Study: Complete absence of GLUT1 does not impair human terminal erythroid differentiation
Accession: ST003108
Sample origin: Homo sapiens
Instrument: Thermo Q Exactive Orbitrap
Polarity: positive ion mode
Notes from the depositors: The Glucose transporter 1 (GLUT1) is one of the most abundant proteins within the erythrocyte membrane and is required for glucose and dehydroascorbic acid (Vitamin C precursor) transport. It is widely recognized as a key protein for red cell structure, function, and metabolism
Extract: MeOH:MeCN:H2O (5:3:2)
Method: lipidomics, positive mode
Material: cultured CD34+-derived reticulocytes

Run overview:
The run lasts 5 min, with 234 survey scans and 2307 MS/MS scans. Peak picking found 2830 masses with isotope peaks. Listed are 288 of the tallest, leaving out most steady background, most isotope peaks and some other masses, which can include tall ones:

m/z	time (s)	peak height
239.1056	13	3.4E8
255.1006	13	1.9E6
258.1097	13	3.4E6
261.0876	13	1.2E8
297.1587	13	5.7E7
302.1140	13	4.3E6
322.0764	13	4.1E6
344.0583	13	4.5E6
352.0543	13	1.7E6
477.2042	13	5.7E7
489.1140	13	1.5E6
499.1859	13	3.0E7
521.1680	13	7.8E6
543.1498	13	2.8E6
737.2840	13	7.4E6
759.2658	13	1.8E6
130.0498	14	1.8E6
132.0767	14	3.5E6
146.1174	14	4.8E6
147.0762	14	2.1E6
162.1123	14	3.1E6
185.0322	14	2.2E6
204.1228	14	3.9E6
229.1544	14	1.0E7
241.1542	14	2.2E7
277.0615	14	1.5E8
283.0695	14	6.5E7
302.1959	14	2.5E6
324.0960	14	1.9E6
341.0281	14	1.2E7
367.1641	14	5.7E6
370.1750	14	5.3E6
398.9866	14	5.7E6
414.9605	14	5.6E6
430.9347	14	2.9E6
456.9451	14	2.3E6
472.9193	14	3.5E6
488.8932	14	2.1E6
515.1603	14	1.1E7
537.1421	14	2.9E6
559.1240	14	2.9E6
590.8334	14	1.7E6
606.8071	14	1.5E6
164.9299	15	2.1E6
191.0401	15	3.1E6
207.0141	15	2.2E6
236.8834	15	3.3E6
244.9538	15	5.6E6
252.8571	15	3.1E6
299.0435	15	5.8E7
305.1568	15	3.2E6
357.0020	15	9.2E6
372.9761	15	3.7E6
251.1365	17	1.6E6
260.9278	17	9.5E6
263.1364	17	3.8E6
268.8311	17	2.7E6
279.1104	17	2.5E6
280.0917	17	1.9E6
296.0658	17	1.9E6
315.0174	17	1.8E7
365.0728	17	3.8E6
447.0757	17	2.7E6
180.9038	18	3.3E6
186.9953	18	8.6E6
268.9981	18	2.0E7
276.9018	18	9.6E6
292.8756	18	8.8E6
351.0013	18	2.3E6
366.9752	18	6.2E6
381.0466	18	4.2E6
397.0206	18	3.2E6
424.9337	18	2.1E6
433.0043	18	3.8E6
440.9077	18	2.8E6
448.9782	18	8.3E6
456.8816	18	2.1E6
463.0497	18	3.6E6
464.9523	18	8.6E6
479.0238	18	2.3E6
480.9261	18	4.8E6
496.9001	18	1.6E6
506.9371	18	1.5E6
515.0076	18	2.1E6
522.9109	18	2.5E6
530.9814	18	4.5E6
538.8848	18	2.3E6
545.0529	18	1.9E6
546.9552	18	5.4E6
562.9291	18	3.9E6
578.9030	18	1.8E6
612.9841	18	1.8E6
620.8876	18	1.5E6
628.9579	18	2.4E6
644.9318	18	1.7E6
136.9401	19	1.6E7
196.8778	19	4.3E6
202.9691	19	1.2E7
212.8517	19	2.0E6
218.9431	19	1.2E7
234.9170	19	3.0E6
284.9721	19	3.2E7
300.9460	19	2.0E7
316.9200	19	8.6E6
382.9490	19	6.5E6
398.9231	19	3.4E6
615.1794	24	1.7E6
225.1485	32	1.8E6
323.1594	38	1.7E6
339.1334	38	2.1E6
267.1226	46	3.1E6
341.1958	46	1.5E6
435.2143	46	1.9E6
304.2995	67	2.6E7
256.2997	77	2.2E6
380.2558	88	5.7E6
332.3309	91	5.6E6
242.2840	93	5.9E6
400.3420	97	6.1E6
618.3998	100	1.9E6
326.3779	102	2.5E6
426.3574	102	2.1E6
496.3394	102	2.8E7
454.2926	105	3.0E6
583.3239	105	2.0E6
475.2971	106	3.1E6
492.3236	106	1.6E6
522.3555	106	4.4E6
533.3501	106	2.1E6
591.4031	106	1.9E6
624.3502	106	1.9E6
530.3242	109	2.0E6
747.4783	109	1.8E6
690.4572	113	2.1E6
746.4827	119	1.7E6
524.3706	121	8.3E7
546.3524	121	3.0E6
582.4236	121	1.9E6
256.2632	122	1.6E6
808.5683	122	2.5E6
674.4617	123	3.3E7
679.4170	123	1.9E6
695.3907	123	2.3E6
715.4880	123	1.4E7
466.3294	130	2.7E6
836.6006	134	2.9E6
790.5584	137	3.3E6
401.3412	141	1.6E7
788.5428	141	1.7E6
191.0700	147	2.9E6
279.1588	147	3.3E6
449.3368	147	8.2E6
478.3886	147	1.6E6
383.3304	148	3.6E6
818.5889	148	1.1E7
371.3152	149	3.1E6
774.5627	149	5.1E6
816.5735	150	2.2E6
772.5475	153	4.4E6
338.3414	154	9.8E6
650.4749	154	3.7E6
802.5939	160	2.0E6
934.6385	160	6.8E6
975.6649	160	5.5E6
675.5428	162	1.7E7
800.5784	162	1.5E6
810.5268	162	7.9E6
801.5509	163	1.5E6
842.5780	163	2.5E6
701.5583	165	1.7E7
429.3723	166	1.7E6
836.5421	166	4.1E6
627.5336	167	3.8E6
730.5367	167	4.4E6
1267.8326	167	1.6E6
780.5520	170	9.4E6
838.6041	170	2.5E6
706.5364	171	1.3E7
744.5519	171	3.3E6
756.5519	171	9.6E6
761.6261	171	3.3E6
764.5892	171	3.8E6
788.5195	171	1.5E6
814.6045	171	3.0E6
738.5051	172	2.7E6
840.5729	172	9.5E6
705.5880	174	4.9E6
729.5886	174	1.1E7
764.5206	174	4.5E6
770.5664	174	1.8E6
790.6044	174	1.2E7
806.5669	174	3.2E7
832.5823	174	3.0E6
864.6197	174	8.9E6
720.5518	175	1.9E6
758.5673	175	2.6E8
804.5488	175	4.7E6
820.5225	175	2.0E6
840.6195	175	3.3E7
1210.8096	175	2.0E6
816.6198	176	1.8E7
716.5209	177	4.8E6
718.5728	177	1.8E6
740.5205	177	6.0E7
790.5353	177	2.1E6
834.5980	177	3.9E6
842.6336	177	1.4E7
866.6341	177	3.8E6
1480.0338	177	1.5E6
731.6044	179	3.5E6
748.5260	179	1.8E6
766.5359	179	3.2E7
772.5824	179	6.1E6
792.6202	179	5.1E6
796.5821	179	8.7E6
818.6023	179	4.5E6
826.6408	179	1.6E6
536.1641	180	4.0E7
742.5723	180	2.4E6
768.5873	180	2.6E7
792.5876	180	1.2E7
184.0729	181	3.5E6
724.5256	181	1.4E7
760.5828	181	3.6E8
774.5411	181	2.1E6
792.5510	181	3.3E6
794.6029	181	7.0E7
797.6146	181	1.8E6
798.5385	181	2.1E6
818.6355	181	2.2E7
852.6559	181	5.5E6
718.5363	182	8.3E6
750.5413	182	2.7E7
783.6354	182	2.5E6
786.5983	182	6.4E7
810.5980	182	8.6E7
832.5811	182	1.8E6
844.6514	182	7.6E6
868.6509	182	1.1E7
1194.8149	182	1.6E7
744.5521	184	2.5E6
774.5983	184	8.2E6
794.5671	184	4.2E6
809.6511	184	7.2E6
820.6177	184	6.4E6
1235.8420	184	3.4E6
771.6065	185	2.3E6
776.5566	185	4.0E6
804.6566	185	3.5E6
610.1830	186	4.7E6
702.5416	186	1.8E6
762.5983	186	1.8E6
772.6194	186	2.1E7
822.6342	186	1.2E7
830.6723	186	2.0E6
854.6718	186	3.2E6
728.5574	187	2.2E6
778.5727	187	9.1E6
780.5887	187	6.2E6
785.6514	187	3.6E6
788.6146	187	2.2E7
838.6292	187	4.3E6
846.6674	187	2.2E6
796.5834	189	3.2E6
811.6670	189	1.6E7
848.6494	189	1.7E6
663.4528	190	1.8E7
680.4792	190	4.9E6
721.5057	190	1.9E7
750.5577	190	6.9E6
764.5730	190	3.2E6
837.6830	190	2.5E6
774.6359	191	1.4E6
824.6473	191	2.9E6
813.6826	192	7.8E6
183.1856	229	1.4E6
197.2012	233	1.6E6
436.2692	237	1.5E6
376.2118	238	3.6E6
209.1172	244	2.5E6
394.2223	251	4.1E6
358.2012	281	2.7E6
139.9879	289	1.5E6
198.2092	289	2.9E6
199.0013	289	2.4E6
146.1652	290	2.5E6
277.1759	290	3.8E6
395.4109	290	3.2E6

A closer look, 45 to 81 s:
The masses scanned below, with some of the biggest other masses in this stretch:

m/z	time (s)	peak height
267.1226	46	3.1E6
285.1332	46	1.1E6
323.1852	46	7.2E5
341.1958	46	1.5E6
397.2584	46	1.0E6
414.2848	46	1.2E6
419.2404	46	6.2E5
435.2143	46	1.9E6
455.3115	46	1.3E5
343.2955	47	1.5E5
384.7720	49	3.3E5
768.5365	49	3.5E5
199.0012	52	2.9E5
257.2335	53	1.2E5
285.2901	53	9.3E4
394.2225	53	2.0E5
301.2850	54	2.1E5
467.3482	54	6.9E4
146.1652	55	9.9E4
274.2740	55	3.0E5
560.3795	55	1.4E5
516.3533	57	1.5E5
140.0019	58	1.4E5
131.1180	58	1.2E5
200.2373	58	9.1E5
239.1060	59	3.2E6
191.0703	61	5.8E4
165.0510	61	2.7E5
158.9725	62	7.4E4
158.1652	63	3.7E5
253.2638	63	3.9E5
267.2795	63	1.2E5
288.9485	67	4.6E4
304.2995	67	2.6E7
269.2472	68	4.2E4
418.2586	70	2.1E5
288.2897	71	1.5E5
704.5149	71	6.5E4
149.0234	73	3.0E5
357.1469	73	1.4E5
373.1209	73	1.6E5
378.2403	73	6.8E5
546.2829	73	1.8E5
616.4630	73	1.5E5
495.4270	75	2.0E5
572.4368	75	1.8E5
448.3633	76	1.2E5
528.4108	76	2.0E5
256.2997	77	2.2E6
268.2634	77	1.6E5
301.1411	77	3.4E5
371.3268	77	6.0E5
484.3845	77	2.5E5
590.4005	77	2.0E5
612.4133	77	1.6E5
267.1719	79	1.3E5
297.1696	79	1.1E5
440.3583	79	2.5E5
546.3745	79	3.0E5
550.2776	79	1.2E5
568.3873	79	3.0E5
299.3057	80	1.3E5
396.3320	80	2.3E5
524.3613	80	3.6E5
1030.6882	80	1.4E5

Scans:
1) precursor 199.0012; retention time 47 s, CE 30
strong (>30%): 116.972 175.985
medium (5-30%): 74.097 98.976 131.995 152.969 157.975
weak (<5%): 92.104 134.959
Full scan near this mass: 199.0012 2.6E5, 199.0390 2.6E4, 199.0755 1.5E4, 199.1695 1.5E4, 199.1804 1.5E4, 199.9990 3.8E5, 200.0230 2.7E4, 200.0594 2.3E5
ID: Reads as inorganic or metal-containing ion.

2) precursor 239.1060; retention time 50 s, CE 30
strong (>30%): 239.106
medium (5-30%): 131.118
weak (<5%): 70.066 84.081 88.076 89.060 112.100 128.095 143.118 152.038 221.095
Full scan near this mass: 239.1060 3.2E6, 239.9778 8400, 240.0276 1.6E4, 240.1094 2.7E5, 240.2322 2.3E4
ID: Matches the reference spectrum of 4-(2-Hydroxyethyl)-1-piperazineethanesulfonic acid. Formula C8H18N2O4S, ion [M+H]+, structure O=S(=O)([O-])CCN1CC[NH+](CCO)CC1. Compound class: Diazinanes.
Assigned peaks: 239.106 C8H19N2O4S+ (precursor) | 152.038 C4H10NO3S+ loss of C4H9NO | 143.118 C7H15N2O+ loss of CH4O3S | 131.118 C6H15N2O+ loss of C2H4O3S | 88.076 C4H10NO+ loss of C4H9NO3S | 84.081 C5H10N+ loss of C3H9NO4S | 70.066 C4H8N+ loss of C4H11NO4S

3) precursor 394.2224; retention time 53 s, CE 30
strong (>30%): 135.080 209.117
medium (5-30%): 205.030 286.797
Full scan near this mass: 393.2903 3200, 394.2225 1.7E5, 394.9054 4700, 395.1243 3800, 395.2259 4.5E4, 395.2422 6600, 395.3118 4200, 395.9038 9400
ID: C21H28O6, seen as [M+NH4]+; assigned to Bisphenol A bis(2,3-dihydroxypropyl) ether, CC(C)(c1ccc(OCC(O)CO)cc1)c1ccc(OCC(O)CO)cc1. Likely class: Benzene and substituted derivatives.
Chance of each structure for C21H28O6 [M+NH4]+: 0.90 Bisphenol A bis(2,3-dihydroxypropyl) ether, CC(C)(c1ccc(OCC(O)CO)cc1)c1ccc(OCC(O)CO)cc1 | 0.10 not listed
Assigned peaks: 209.117 C12H17O3+ (piece *C(C)(C)c1ccc(OCC(O)CO)cc1) | 135.080 C9H11O+

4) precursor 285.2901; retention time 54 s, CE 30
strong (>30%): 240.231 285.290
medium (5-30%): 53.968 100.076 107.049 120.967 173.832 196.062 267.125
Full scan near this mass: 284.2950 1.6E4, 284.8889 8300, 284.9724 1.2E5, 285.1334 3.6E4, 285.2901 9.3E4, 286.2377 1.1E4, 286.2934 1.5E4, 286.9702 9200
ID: Best ion formula, uncertain: C17H37N2O+. A better scan would help confirm this. The spectrum may be mixed.

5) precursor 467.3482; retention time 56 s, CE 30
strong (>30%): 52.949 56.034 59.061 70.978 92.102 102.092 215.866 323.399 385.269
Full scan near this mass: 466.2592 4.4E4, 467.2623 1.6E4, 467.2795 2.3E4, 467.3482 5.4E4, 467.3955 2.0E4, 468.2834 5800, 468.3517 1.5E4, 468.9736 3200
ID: Tentatively glycodeoxycholic acid, CC(CCC(=O)NCC(=O)O)C1CCC2C3CCC4CC(O)CCC4(C)C3CC(O)C12C or a related isomer (C26H43NO5, [M+NH4]+). The spectrum may be mixed.

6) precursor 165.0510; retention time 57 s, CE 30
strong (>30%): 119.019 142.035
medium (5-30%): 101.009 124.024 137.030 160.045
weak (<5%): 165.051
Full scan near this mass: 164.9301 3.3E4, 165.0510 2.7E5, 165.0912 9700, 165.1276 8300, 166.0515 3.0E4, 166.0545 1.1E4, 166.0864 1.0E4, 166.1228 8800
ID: Probably not a sample metabolite as such: magnesium adduct ion, MgC6H9N2O2+.

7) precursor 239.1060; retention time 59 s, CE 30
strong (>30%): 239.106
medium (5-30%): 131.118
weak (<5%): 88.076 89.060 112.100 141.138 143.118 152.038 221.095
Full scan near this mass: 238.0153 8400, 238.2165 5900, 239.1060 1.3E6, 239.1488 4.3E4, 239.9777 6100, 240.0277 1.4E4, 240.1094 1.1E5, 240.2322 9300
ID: [M+H]+ of C8H18N2O4S. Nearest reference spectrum 4-(2-Hydroxyethyl)-1-piperazineethanesulfonic acid, O=S(=O)([O-])CCN1CC[NH+](CCO)CC1; the fit is partial, so an isomer is as likely. Belongs to Organoheterocyclic compounds / Diazinanes.
Assigned peaks: 239.106 C8H19N2O4S+ (precursor) | 221.095 C8H17N2O3S+ loss of H2O | 152.038 C4H10NO3S+ loss of C4H9NO | 143.118 C7H15N2O+ loss of CH4O3S | 131.118 C6H15N2O+ loss of C2H4O3S | 88.076 C4H10NO+ loss of C4H9NO3S

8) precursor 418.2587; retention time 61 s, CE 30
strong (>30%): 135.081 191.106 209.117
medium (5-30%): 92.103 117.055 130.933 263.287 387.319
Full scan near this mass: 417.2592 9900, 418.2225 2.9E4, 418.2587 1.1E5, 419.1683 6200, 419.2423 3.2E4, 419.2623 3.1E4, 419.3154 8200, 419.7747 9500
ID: Likely formula C24H32O5 ([M+NH4]+, ion C24H36NO5+). Likely class: Benzene and substituted derivatives.
Chance of each structure for C24H32O5 [M+NH4]+: 0.27 CCCOCC(O)COc1ccc(C(C)(C)c2ccc(OCC3CO3)cc2)cc1 | 0.16 CC(C)OCC(O)COc1ccc(C(C)(C)c2ccc(OCC3CO3)cc2)cc1 (in silico) | 0.57 not listed
Assigned peaks: 209.117 C12H17O3+ | 191.106 C12H15O2+ | 135.081 C9H11O+ | 117.055 C5H9O3+

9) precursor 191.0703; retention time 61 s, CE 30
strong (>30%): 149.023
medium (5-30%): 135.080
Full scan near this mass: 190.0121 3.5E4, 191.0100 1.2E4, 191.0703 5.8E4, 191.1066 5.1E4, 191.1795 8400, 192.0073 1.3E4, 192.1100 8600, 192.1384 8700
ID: The ion is C11H11O3+.
Chance of each structure for C11H12O4 [M+H-H2O]+: 0.23 2-propoxycarbonylbenzoic acid, CCCOC(=O)c1ccccc1C(=O)O | 0.77 not listed
Assigned peaks: 149.023 C8H5O3+ loss of C3H6 | 135.080 C9H11O+ loss of C2O2

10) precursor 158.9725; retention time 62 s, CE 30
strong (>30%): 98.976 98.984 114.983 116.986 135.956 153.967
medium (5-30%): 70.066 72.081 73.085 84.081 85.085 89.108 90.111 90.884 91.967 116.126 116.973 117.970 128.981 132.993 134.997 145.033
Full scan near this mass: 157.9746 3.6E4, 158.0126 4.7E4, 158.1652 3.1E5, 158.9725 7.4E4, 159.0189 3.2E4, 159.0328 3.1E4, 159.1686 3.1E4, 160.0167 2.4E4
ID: Reads as inorganic or metal-containing ion. The spectrum may be mixed.

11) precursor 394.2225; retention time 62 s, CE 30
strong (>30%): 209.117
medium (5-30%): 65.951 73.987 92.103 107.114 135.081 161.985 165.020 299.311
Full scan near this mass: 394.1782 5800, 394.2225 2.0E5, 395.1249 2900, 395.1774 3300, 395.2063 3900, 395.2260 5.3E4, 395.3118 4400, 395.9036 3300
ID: C21H28O6, seen as [M+NH4]+; assigned to Bisphenol A bis(2,3-dihydroxypropyl) ether, CC(C)(c1ccc(OCC(O)CO)cc1)c1ccc(OCC(O)CO)cc1. Likely class: Benzene and substituted derivatives.
Chance of each structure for C21H28O6 [M+NH4]+: 0.91 Bisphenol A bis(2,3-dihydroxypropyl) ether, CC(C)(c1ccc(OCC(O)CO)cc1)c1ccc(OCC(O)CO)cc1 | 0.09 not listed
Assigned peaks: 209.117 C12H17O3+ (piece *C(C)(C)c1ccc(OCC(O)CO)cc1) | 165.020 C8H5O4+ | 135.081 C9H11O+

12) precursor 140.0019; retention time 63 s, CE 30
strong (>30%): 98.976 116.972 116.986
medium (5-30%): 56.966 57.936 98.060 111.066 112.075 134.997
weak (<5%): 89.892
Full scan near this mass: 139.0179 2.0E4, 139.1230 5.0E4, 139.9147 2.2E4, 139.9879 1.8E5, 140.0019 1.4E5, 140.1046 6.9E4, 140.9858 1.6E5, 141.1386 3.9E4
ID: Reads as inorganic or metal-containing ion. The spectrum may be mixed.

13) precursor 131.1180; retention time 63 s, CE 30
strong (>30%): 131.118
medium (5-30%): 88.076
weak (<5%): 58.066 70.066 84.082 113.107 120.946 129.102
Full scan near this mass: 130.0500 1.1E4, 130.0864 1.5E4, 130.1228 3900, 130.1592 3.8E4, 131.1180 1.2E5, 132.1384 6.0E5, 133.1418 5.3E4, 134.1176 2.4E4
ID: [M+H]+ of C6H14N2O. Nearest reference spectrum 1-Piperazineethanol, OCCN1CCNCC1; the fit is partial, so an isomer is as likely.
Assigned peaks: 131.118 C6H15N2O+ (precursor) | 113.107 C6H13N2+ loss of H2O | 88.076 C4H10NO+ loss of C2H5N | 84.082 C5H10N+ loss of CH5NO | 70.066 C4H8N+ loss of C2H7NO | 58.066 C3H8N+ loss of C3H7NO

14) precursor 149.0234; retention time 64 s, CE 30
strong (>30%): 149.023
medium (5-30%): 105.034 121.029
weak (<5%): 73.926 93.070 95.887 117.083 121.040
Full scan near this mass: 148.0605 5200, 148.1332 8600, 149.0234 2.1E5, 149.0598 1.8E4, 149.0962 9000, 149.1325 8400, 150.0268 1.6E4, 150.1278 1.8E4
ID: The ion is C8H5O3+.
Assigned peaks: 149.023 C8H5O3+ (precursor) | 121.029 C7H5O2+ loss of CO | 105.034 C7H5O+ loss of CO2

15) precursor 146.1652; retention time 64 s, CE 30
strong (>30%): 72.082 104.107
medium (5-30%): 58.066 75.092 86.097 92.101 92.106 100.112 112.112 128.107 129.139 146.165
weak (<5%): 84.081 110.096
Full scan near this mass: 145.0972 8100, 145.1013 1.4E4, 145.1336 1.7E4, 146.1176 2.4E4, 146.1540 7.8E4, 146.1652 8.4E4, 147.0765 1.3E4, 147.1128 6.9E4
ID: Tentatively spermidine, NCCCCNCCCN (C7H19N3, [M+H]+). Likely class: Organonitrogen compounds. The spectrum may be mixed.
Chance of each structure for C7H19N3 [M+H]+: 0.58 spermidine, NCCCCNCCCN | 0.42 not listed
Assigned peaks: 146.165 C7H20N3+ (precursor) | 129.139 C7H17N2+ loss of NH3 | 100.112 C6H14N+ loss of CH6N2 | 86.097 C5H12N+ loss of C2H8N2 | 75.092 C3H11N2+ loss of C4H9N | 72.082 C4H10N+ loss of C3H10N2 | 58.066 C3H8N+ loss of C4H12N2

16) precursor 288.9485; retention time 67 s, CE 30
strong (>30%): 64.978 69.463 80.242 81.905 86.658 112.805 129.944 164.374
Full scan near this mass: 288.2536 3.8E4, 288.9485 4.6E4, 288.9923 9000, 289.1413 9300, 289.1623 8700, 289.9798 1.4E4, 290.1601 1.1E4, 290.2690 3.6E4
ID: Tentatively 2,3-Bisphosphoglyceric acid, O=C(O)C(COP(=O)(O)O)OP(=O)(O)O or a related isomer (C3H8O10P2, [M+Na]+). Some main peaks are unassigned, so the spectrum may be mixed.

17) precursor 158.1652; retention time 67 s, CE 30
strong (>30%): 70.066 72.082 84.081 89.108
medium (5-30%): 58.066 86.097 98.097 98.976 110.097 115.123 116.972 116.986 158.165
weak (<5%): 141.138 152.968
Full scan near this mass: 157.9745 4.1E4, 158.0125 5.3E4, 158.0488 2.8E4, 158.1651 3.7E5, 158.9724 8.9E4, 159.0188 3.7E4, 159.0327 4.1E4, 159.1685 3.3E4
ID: Likely formula C8H19N3 ([M+H]+, ion C8H20N3+). Likely class: Organonitrogen compounds.
Chance of each structure for C8H19N3 [M+H]+: 0.15 NCC=CCNCCCCN (in silico) | 0.03 CNCCCNCC=CCN (in silico) | 0.82 not listed
Assigned peaks: 158.165 C8H20N3+ (precursor) | 115.123 C6H15N2+ loss of C2H5N | 98.097 C6H12N+ loss of C2H8N2 | 89.108 C4H13N2+ loss of C4H7N | 86.097 C5H12N+ loss of C3H8N2 | 84.081 C5H10N+ loss of C3H10N2 | 72.082 C4H10N+ loss of C4H10N2 | 70.066 C4H8N+ loss of C4H12N2 | 58.066 C3H8N+ loss of C5H12N2

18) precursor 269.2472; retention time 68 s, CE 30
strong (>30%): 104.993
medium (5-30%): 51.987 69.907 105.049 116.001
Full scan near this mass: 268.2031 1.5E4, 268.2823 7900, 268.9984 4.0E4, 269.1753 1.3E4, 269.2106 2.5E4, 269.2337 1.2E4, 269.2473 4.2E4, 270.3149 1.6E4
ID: Best ion formula, uncertain: C17H33O2+. Some main peaks are unassigned, so the spectrum may be mixed. The spectrum may be mixed.

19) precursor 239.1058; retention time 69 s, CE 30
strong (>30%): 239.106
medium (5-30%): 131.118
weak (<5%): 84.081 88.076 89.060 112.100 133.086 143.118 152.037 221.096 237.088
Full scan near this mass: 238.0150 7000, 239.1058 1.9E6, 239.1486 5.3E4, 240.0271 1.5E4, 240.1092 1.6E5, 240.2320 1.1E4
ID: Formula C8H18N2O4S, ion [M+H]+. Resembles 4-(2-Hydroxyethyl)-1-piperazineethanesulfonic acid (O=S(=O)([O-])CCN1CC[NH+](CCO)CC1) but not peak for peak; possibly an isomer. (Diazinanes).
Assigned peaks: 239.106 C8H19N2O4S+ (precursor) | 221.096 C8H17N2O3S+ loss of H2O | 152.037 C4H10NO3S+ loss of C4H9NO | 143.118 C7H15N2O+ loss of CH4O3S | 131.118 C6H15N2O+ loss of C2H4O3S | 88.076 C4H10NO+ loss of C4H9NO3S | 84.081 C5H10N+ loss of C3H9NO4S

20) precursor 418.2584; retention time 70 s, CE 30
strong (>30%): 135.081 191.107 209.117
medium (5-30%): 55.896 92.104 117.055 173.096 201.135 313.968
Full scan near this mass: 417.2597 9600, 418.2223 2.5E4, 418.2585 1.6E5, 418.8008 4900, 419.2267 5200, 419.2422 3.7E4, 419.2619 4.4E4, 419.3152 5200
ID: Likely formula C24H32O5 ([M+NH4]+, ion C24H36NO5+). Likely class: Benzene and substituted derivatives.
Chance of each structure for C24H32O5 [M+NH4]+: 0.27 CCCOCC(O)COc1ccc(C(C)(C)c2ccc(OCC3CO3)cc2)cc1 | 0.16 CC(C)OCC(O)COc1ccc(C(C)(C)c2ccc(OCC3CO3)cc2)cc1 (in silico) | 0.57 not listed
Assigned peaks: 209.117 C12H17O3+ | 191.107 C12H15O2+ | 173.096 C12H13O+ | 135.081 C9H11O+ | 117.055 C5H9O3+

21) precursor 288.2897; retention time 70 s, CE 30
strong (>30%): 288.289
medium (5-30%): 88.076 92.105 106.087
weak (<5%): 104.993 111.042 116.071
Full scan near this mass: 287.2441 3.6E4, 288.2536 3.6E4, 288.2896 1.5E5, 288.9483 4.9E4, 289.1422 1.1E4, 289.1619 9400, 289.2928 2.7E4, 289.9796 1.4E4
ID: The ion is C17H38NO2+.

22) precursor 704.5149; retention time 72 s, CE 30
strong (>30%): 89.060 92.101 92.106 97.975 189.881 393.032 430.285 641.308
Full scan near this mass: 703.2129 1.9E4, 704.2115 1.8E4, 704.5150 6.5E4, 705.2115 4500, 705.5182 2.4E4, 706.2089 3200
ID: Best ion formula, uncertain: C34H74NO13+. A better scan would help confirm this. Some main peaks are unassigned, so the spectrum may be mixed.

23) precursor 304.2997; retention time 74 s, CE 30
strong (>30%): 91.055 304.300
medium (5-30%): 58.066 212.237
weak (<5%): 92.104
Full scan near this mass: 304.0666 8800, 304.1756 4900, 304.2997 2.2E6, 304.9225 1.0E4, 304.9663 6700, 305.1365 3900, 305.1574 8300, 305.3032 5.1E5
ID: Benzododecinium, CCCCCCCCCCCC[N+](C)(C)Cc1ccccc1 or a close isomer (C21H38N, [M]+). Likely class: Benzene and substituted derivatives.
Assigned peaks: 304.300 C21H38N+ (precursor) | 212.237 C14H30N+ loss of C7H8 | 91.055 C7H7+ | 58.066 C3H8N+

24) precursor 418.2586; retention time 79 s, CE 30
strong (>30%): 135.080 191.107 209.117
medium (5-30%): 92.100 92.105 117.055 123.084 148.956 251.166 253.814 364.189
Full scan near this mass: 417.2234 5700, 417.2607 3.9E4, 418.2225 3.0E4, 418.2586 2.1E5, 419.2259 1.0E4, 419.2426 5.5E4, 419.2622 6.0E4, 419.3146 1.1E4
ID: Likely formula C24H32O5 ([M+NH4]+, ion C24H36NO5+). Likely class: Benzene and substituted derivatives.
Chance of each structure for C24H32O5 [M+NH4]+: 0.27 CCCOCC(O)COc1ccc(C(C)(C)c2ccc(OCC3CO3)cc2)cc1 | 0.16 CC(C)OCC(O)COc1ccc(C(C)(C)c2ccc(OCC3CO3)cc2)cc1 (in silico) | 0.57 not listed
Assigned peaks: 251.166 C15H23O3+ loss of C9H13NO2 | 209.117 C12H17O3+ | 191.107 C12H15O2+ | 135.080 C9H11O+ | 117.055 C5H9O3+

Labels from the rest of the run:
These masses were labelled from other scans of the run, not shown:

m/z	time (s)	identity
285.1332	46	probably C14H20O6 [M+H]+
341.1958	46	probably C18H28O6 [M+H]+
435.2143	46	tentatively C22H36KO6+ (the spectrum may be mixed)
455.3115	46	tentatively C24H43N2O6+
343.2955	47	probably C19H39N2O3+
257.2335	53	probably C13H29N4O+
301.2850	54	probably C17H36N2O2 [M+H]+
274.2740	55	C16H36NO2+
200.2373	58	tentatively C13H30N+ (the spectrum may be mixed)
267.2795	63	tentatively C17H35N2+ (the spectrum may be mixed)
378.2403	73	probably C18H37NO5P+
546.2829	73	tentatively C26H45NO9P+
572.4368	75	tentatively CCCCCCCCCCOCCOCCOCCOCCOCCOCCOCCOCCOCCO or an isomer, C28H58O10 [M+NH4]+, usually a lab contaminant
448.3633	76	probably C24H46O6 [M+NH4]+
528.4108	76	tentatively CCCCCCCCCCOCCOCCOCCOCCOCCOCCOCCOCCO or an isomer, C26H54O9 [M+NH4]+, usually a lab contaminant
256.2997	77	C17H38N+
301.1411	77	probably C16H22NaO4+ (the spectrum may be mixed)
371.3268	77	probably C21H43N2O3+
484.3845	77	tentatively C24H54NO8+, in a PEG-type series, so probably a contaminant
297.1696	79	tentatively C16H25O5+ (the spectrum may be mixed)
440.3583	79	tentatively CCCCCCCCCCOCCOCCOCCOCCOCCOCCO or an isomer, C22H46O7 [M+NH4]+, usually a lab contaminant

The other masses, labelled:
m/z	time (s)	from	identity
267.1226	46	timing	probably [M+H-H2O]+ of the molecule that gives 285.1332 (C14H20O6)
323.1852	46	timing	probably [M+H-H2O]+ of the molecule that gives 341.1958 (C18H28O6)
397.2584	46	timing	probably [M+H]+ of the molecule that gives 435.2143 (tentatively C22H36O6)
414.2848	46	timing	probably [M+NH4]+ of the molecule that gives 435.2143 (tentatively C22H36O6)
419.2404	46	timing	probably [M+Na]+ of the molecule that gives 435.2143 (tentatively C22H36O6)
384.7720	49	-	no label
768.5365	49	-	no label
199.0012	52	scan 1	probably an inorganic or metal-containing ion
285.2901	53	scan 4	tentatively C17H37N2O+ (the spectrum may be mixed)
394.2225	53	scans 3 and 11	Bisphenol A bis(2,3-dihydroxypropyl) ether, C21H28O6 [M+NH4]+, usually a lab contaminant
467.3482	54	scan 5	tentatively glycodeoxycholic acid or an isomer, C26H43NO5 [M+NH4]+ (the spectrum may be mixed)
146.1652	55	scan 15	tentatively spermidine, C7H19N3 [M+H]+ (the spectrum may be mixed)
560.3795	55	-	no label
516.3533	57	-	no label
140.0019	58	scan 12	probably an inorganic or metal-containing ion
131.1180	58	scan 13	tentatively 1-Piperazineethanol or an isomer, C6H14N2O [M+H]+, usually a lab contaminant
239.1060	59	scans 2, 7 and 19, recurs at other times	putatively 4-(2-Hydroxyethyl)-1-piperazineethanesulfonic acid, C8H18N2O4S [M+H]+, usually a lab contaminant (perhaps background, or a peak's tail)
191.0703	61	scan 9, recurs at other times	C11H11O3+ (perhaps background, or a peak's tail)
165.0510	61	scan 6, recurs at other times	probably a magnesium adduct ion (perhaps background, or a peak's tail)
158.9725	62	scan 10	probably an inorganic or metal-containing ion
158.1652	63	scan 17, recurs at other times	probably C8H19N3 [M+H]+ (perhaps background, or a peak's tail)
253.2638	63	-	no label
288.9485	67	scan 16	tentatively 2,3-Bisphosphoglyceric acid or an isomer, C3H8O10P2 [M+Na]+ (the spectrum may be mixed)
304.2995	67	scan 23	Benzododecinium or an isomer, C21H38N [M]+, usually a lab contaminant
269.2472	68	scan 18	tentatively C17H33O2+ (the spectrum may be mixed)
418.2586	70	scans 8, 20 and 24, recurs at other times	probably C24H32O5 [M+NH4]+ (perhaps background, or a peak's tail)
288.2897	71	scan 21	probably C17H38NO2+
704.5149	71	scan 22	tentatively C34H74NO13+ (the spectrum may be mixed)
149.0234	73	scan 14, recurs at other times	C8H5O3+ (perhaps background, or a peak's tail)
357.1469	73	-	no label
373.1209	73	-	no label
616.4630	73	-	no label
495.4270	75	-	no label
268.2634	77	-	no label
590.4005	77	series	likely a PEG-type polymer or detergent, one of a series with steps of C2H4O
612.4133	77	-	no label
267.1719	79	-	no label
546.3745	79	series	likely a PEG-type polymer or detergent, one of a series with steps of C2H4O
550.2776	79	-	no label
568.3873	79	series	likely a PEG-type polymer or detergent, one of a series with steps of C2H4O
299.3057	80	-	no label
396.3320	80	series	likely a PEG-type polymer or detergent, one of a series with steps of C2H4O
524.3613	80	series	likely a PEG-type polymer or detergent, one of a series with steps of C2H4O
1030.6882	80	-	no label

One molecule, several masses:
- At 46 s, 2 masses probably come from one molecule, C18H28O6: 341.1958 [M+H]+ and 323.1852 [M+H-H2O]+.
- At 46 s, 2 masses probably come from one molecule, C14H20O6: 285.1332 [M+H]+ and 267.1226 [M+H-H2O]+.
- At 46 s, 4 masses probably come from one molecule, C22H36O6: 435.2143 [M+K]+, 397.2584 [M+H]+, 419.2404 [M+Na]+ and 414.2848 [M+NH4]+.